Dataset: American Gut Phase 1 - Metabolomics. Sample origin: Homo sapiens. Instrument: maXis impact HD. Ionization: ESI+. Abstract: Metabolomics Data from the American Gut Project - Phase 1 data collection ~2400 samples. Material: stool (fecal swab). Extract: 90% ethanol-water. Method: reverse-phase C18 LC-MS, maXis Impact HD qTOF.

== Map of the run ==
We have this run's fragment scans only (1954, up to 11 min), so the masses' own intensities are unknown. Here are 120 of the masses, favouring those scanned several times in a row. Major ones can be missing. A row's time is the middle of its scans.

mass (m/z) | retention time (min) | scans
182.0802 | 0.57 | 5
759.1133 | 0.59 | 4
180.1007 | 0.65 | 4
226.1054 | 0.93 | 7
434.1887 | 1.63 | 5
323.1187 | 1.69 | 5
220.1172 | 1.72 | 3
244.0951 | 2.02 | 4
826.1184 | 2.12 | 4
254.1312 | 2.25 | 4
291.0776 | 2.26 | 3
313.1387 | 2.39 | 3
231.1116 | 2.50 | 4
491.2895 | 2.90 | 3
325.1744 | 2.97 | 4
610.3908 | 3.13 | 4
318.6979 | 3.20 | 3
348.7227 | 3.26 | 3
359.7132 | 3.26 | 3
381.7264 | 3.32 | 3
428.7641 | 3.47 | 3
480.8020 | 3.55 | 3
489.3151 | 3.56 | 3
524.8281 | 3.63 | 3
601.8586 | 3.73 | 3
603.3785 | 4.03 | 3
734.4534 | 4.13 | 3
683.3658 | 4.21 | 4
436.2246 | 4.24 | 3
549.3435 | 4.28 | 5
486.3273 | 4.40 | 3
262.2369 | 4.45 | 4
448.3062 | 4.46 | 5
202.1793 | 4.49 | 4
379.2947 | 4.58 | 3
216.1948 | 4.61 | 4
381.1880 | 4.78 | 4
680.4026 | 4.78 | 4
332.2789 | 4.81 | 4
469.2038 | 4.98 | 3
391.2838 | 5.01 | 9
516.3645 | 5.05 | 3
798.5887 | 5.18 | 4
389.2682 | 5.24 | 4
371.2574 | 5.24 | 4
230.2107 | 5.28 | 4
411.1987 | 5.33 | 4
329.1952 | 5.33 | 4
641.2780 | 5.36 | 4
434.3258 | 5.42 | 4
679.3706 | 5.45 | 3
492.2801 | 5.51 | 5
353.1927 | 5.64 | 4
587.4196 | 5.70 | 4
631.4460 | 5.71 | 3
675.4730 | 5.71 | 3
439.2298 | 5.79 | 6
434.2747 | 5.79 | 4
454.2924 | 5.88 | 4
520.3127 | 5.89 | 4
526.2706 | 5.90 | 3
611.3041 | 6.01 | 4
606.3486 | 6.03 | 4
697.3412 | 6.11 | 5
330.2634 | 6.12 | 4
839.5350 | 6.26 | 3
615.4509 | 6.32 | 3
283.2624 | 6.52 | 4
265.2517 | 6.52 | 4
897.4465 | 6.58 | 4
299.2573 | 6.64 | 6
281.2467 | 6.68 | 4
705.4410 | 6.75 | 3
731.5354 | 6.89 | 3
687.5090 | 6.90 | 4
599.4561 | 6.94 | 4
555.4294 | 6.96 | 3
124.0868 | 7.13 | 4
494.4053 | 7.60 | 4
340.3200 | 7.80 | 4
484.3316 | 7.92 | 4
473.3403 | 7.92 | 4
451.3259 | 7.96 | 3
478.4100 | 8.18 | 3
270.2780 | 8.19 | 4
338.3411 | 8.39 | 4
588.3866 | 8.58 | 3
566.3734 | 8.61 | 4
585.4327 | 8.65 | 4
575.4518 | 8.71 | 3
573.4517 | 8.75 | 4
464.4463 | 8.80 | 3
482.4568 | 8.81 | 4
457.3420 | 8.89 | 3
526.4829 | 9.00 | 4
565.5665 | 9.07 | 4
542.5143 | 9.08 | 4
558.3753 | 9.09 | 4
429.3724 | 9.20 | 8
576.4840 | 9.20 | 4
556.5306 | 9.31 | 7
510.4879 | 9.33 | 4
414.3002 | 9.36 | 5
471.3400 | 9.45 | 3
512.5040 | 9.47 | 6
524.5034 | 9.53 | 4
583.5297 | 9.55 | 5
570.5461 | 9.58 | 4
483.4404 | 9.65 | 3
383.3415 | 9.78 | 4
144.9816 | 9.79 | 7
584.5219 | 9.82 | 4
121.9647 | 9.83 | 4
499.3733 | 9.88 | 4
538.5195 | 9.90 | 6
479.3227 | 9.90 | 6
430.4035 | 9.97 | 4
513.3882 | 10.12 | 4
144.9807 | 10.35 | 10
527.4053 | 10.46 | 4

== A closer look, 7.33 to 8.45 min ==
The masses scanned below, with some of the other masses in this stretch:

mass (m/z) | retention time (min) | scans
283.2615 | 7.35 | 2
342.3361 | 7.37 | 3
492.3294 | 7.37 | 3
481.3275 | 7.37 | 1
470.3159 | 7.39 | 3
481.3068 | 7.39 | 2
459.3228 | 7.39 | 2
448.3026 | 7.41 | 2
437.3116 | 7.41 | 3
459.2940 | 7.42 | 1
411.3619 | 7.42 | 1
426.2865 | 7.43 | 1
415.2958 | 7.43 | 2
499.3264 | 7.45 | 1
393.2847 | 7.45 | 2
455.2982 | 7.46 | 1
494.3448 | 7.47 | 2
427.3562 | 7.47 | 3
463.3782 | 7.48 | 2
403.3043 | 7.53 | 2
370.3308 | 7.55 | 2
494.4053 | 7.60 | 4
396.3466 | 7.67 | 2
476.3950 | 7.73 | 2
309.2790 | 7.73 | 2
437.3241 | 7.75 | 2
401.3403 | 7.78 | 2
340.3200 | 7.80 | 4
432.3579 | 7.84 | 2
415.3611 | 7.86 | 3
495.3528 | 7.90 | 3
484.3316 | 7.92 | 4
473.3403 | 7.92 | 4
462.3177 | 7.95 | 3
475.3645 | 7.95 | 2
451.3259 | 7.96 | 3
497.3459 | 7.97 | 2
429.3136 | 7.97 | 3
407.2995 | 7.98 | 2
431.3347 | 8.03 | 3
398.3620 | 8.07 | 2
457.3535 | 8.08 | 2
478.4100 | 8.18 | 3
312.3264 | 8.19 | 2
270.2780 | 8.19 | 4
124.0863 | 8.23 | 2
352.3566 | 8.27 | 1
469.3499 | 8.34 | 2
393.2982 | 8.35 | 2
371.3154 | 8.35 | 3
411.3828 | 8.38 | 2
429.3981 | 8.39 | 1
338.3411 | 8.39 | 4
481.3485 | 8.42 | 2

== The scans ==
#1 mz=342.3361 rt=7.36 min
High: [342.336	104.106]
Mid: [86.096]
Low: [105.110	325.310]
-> Ion formula C21H44NO2+; adduct and structure open. (p = 1.00).
Assigned peaks: 86.096 = C5H12N+ | 104.106 = C5H14NO+ | 342.336 = C21H44NO2+ (precursor)

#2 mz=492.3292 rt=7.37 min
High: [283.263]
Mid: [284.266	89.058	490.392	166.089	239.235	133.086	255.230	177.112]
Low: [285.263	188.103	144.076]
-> Tentative composition C28H46NO6+. This scan alone may not settle the call. (p = 0.84).
Assigned peaks: 239.235 = C16H31O+ | 255.230 = C16H31O2+ | 283.263 = C18H35O2+

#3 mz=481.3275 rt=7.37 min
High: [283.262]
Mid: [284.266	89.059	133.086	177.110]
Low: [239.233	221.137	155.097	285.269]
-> Tentative composition C29H46NaO4+. This ion alone may not settle the call. (p = 0.72).
Assigned peaks: 283.262 = C18H35O2+

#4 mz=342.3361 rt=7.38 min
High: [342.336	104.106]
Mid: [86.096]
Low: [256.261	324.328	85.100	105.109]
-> Likely formula C21H43NO2 ([M+H]+, ion C21H44NO2+). (p = 0.91).
Assigned peaks: 85.100 = C6H13+ | 86.096 = C5H12N+ | 104.106 = C5H14NO+ | 256.261 = C16H34NO+ | 342.336 = C21H44NO2+ (precursor)

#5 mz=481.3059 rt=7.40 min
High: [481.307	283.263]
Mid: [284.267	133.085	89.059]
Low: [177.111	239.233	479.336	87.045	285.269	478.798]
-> Tentative composition C29H46KO3+. This ion alone may not settle the call. (p = 0.58).
Assigned peaks: 283.263 = C18H35O2+ | 481.307 = C29H46KO3+ (precursor)

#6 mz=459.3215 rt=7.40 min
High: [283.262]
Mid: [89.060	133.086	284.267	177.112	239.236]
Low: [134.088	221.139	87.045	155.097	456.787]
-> By mass alone: 133.086 C6H13O3+, 89.060 C4H9O2+. Commonly read as 133.086 (polyethylene glycol unit), 89.060 (polyethylene glycol unit), though other structures fit. Formula: undetermined. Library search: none.

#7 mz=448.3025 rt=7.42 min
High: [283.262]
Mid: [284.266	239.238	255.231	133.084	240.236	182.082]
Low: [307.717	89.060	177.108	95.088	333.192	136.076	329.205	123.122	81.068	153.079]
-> Ion formula C26H42NO5+; adduct and structure open. This scan alone may not settle the call. (p = 0.91).
Assigned peaks: 255.231 = C16H31O2+ | 283.262 = C18H35O2+

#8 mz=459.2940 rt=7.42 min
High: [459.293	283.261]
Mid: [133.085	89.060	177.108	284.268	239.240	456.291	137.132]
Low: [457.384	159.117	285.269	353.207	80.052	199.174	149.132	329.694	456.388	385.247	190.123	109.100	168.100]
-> Tentative composition C28H40N2NaO2+. This ion alone may not settle the call. (p = 0.63).
Assigned peaks: 109.100 = C8H13+ | 137.132 = C10H17+ | 149.132 = C11H17+ | 159.117 = C12H15+ | 283.261 = C18H35O2+ | 385.247 = C26H34NaO+ | 459.293 = C28H40N2NaO2+ (precursor)

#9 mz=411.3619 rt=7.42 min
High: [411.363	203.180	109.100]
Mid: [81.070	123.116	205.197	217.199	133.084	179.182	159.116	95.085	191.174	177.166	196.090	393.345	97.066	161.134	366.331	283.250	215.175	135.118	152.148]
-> Ion formula C29H47O+; adduct and structure open.

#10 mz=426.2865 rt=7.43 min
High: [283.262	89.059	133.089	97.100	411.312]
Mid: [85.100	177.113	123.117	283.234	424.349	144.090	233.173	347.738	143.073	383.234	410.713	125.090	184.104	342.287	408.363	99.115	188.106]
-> By mass alone: 123.117 C9H15+, 97.100 C7H13+, 89.059 C4H9O2+, 85.100 C6H13+. Commonly read as 89.059 (polyethylene glycol unit), though other structures fit. Formula: undetermined. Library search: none.

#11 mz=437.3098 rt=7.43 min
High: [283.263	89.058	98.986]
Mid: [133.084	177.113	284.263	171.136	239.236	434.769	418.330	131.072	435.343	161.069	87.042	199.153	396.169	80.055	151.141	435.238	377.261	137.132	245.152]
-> Tentative composition C22H45O8+. This scan alone may not settle the call. (p = 0.80).
Assigned peaks: 89.058 = C4H9O2+ | 137.132 = C10H17+ | 171.136 = C10H19O2+ | 239.236 = C16H31O+ | 283.263 = C18H35O2+

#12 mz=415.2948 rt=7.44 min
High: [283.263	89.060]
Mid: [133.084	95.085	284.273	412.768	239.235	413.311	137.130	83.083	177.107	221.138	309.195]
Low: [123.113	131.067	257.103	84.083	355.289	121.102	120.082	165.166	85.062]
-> By mass alone: 95.085 C7H11+, 89.060 C4H9O2+. Commonly read as 89.060 (polyethylene glycol unit), though other structures fit. Formula: undetermined. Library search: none.

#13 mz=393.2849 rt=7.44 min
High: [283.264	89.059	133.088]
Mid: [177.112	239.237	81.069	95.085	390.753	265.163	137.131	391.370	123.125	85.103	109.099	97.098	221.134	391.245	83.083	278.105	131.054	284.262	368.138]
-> By mass alone: 137.131 C10H17+, 95.085 C7H11+, 89.059 C4H9O2+. Commonly read as 89.059 (polyethylene glycol unit), though other structures fit. Formula: undetermined. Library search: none.

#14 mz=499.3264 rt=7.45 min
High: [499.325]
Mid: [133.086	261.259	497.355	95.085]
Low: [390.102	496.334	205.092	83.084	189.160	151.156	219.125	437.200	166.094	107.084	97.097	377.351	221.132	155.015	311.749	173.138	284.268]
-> By mass alone: 107.084 C8H11+, 95.085 C7H11+. Formula: undetermined. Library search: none.

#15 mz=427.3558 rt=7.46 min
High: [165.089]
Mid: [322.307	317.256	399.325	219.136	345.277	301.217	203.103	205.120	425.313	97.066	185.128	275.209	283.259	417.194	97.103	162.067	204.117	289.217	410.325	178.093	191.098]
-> Tentative composition C29H47O2+. (p = 0.83).
Assigned peaks: 165.089 = C10H13O2+ | 205.120 = C13H17O2+ | 219.136 = C14H19O2+ | 301.217 = C20H29O2+ | 345.277 = C23H37O2+ | 399.325 = C27H43O2+
Structure candidates for C29H46O2 [M+H]+, most likely first: CC(C)=CCCC(C)=CCCC(C)CCCC1(C)CCc2c(C)c(O)c(C)c(C)c2O1: 0.10 | something else: 0.90

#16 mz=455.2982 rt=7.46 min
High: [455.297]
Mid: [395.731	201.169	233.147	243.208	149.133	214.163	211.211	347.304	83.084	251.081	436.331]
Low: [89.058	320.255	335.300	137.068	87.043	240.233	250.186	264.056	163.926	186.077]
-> By mass alone: 89.058 C4H9O2+, 87.043 C4H7O2+, 83.084 C6H11+. Commonly read as 89.058 (polyethylene glycol unit), though other structures fit. Formula: undetermined. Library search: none.

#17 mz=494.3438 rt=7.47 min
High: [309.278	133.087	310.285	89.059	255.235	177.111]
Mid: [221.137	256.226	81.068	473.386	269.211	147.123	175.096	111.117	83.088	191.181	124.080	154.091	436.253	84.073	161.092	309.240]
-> Tentative composition C28H48NO6+. This scan alone may not settle the call. (p = 0.72).
Assigned peaks: 81.068 = C6H9+ | 111.117 = C8H15+ | 175.096 = C8H15O4+ | 256.226 = C15H30NO2+ | 269.211 = C16H29O3+ | 309.240 = C19H33O3+ | 309.278 = C20H37O2+

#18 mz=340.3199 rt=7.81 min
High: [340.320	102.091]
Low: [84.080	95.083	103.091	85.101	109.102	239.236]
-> Ion formula C21H42NO2+; adduct and structure open. (p = 1.00).
Assigned peaks: 84.080 = C5H10N+ | 102.091 = C5H12NO+ | 340.320 = C21H42NO2+ (precursor)

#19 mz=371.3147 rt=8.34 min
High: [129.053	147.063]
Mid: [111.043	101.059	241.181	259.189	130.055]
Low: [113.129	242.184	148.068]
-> Tentative: Di(2-ethylhexyl) adipate (C22H42O4, [M+H]+), CCCCC(CC)COC(=O)CCCCC(=O)OCC(CC)CCCC, or a close isomer. (Lipids and lipid-like molecules / Fatty Acyls).
Assigned peaks: 101.059 = C5H9O2+ | 111.043 = C6H7O2+ | 129.053 = C6H9O3+ | 147.063 = C6H11O4+ | 259.189 = C14H27O4+

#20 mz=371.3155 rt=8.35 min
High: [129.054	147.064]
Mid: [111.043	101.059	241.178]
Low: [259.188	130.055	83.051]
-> [M+H]+ of C22H42O4. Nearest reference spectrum Di(2-ethylhexyl) adipate, CCCCC(CC)COC(=O)CCCCC(=O)OCC(CC)CCCC; the fit is partial, so an isomer is as likely.
Assigned peaks: 101.059 = C5H9O2+ | 111.043 = C6H7O2+ | 129.054 = C6H9O3+ | 147.064 = C6H11O4+ | 241.178 = C14H25O3+ | 259.188 = C14H27O4+

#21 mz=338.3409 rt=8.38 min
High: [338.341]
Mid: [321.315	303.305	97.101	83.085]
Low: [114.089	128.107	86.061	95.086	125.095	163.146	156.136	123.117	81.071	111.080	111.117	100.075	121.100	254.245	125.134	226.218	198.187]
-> Likely formula C22H43NO ([M+H]+, ion C22H44NO+). (p = 0.96). Likely class: Fatty Acyls.
Assigned peaks: 83.085 = C6H11+ | 95.086 = C7H11+ | 97.101 = C7H13+ | 100.075 = C5H10NO+ | 111.080 = C7H11O+ | 111.117 = C8H15+ | 114.089 = C6H12NO+ | 121.100 = C9H13+ | 123.117 = C9H15+ | 125.095 = C8H13O+ | 128.107 = C7H14NO+ | 156.136 = C9H18NO+ | 163.146 = C12H19+ | 254.245 = C16H32NO+ | 303.305 = C22H39+ | 321.315 = C22H41O+ | 338.341 = C22H44NO+ (precursor)

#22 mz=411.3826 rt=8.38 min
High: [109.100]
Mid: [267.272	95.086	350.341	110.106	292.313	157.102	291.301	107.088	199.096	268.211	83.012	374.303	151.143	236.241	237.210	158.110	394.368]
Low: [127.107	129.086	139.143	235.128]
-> Tentative composition C26H51O3+. (p = 0.82).
Assigned peaks: 83.012 = C4H3O2+ | 95.086 = C7H11+ | 109.100 = C8H13+
Structure candidates for C26H50O3 [M+H]+, most likely first: 4-(oxolan-2-yl)butan-2-yl octadecanoate, CCCCCCCCCCCCCCCCCC(=O)OC(C)CCC1CCCO1: 0.15 | 6-(oxiran-2-yl)hexyl octadecanoate, CCCCCCCCCCCCCCCCCC(=O)OCCCCCCC1CO1: 0.06 | octyl (Z,12R)-12-hydroxyoctadec-9-enoate, CCCCCCCCOC(=O)CCCCCCCC=CCC(O)CCCCCC: 0.04 | something else: 0.75

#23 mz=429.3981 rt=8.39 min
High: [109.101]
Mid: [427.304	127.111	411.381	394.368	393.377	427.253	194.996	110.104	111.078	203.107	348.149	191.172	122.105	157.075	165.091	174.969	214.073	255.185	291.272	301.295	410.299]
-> Mass differences fit 2 H2O to 393.377. By mass alone: 165.091 C10H13O2+, 157.075 C10H9N2+, 109.101 C8H13+. Formula: undetermined. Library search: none.

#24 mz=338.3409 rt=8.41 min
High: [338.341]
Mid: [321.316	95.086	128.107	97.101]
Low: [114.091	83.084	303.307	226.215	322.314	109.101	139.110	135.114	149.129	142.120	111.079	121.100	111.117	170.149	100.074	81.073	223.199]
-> Ion formula C22H44NO+; adduct and structure open. This scan alone may not settle the call.

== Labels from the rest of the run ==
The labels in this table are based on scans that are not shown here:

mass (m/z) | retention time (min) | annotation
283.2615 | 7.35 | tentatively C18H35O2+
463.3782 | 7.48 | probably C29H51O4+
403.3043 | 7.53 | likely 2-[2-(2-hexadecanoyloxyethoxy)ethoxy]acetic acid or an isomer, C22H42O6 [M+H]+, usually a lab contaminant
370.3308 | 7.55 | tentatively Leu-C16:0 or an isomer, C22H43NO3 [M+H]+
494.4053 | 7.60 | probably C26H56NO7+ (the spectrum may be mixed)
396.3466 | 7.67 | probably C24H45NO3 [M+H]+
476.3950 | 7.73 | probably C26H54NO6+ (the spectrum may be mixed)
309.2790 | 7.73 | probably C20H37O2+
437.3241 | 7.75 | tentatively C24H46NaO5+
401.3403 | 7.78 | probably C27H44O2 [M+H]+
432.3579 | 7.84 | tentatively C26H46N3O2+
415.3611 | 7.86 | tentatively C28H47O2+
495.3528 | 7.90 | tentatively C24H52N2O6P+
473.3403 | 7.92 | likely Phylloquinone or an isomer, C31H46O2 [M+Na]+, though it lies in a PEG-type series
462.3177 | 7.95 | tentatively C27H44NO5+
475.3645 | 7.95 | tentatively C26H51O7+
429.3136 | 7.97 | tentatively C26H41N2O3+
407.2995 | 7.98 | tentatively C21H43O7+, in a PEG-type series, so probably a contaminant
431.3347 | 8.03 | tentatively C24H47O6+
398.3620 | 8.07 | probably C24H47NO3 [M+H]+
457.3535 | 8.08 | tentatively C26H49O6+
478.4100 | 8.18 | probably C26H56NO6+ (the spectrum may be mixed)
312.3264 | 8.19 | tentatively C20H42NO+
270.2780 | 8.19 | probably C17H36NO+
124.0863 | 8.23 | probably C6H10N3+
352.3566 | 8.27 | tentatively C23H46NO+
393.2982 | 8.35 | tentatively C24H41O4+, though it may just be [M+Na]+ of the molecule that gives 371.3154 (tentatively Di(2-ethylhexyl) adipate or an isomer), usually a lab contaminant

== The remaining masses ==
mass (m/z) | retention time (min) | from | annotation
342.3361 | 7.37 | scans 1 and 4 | probably C21H43NO2 [M+H]+
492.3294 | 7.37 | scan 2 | tentatively C28H46NO6+
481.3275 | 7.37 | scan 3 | tentatively C29H46NaO4+
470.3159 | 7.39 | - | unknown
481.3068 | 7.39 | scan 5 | tentatively C29H46KO3+
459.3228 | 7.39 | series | probably a PEG-type polymer or detergent, one of a series 44.026 Da apart in neutral mass
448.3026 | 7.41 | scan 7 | probably C26H42NO5+
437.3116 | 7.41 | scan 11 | tentatively C22H45O8+, in a PEG-type series, so probably a contaminant
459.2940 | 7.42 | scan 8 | tentatively C28H40N2NaO2+
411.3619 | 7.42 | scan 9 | probably C29H47O+
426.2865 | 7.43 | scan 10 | unknown
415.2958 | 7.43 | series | probably a PEG-type polymer or detergent, one of a series 44.026 Da apart in neutral mass
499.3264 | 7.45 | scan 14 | unknown
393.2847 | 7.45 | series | probably a PEG-type polymer or detergent, one of a series 44.026 Da apart in neutral mass
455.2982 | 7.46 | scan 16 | unknown
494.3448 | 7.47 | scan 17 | tentatively C28H48NO6+
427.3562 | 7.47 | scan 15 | tentatively C29H47O2+
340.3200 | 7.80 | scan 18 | C21H42NO2+
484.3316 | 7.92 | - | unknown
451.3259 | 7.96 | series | probably a PEG-type polymer or detergent, one of a series 44.026 Da apart in neutral mass
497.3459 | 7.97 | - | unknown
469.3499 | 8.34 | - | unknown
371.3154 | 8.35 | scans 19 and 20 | tentatively Di(2-ethylhexyl) adipate or an isomer, C22H42O4 [M+H]+, usually a lab contaminant
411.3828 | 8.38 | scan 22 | tentatively C26H51O3+
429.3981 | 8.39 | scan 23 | unknown
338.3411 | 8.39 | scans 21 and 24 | probably C22H43NO [M+H]+
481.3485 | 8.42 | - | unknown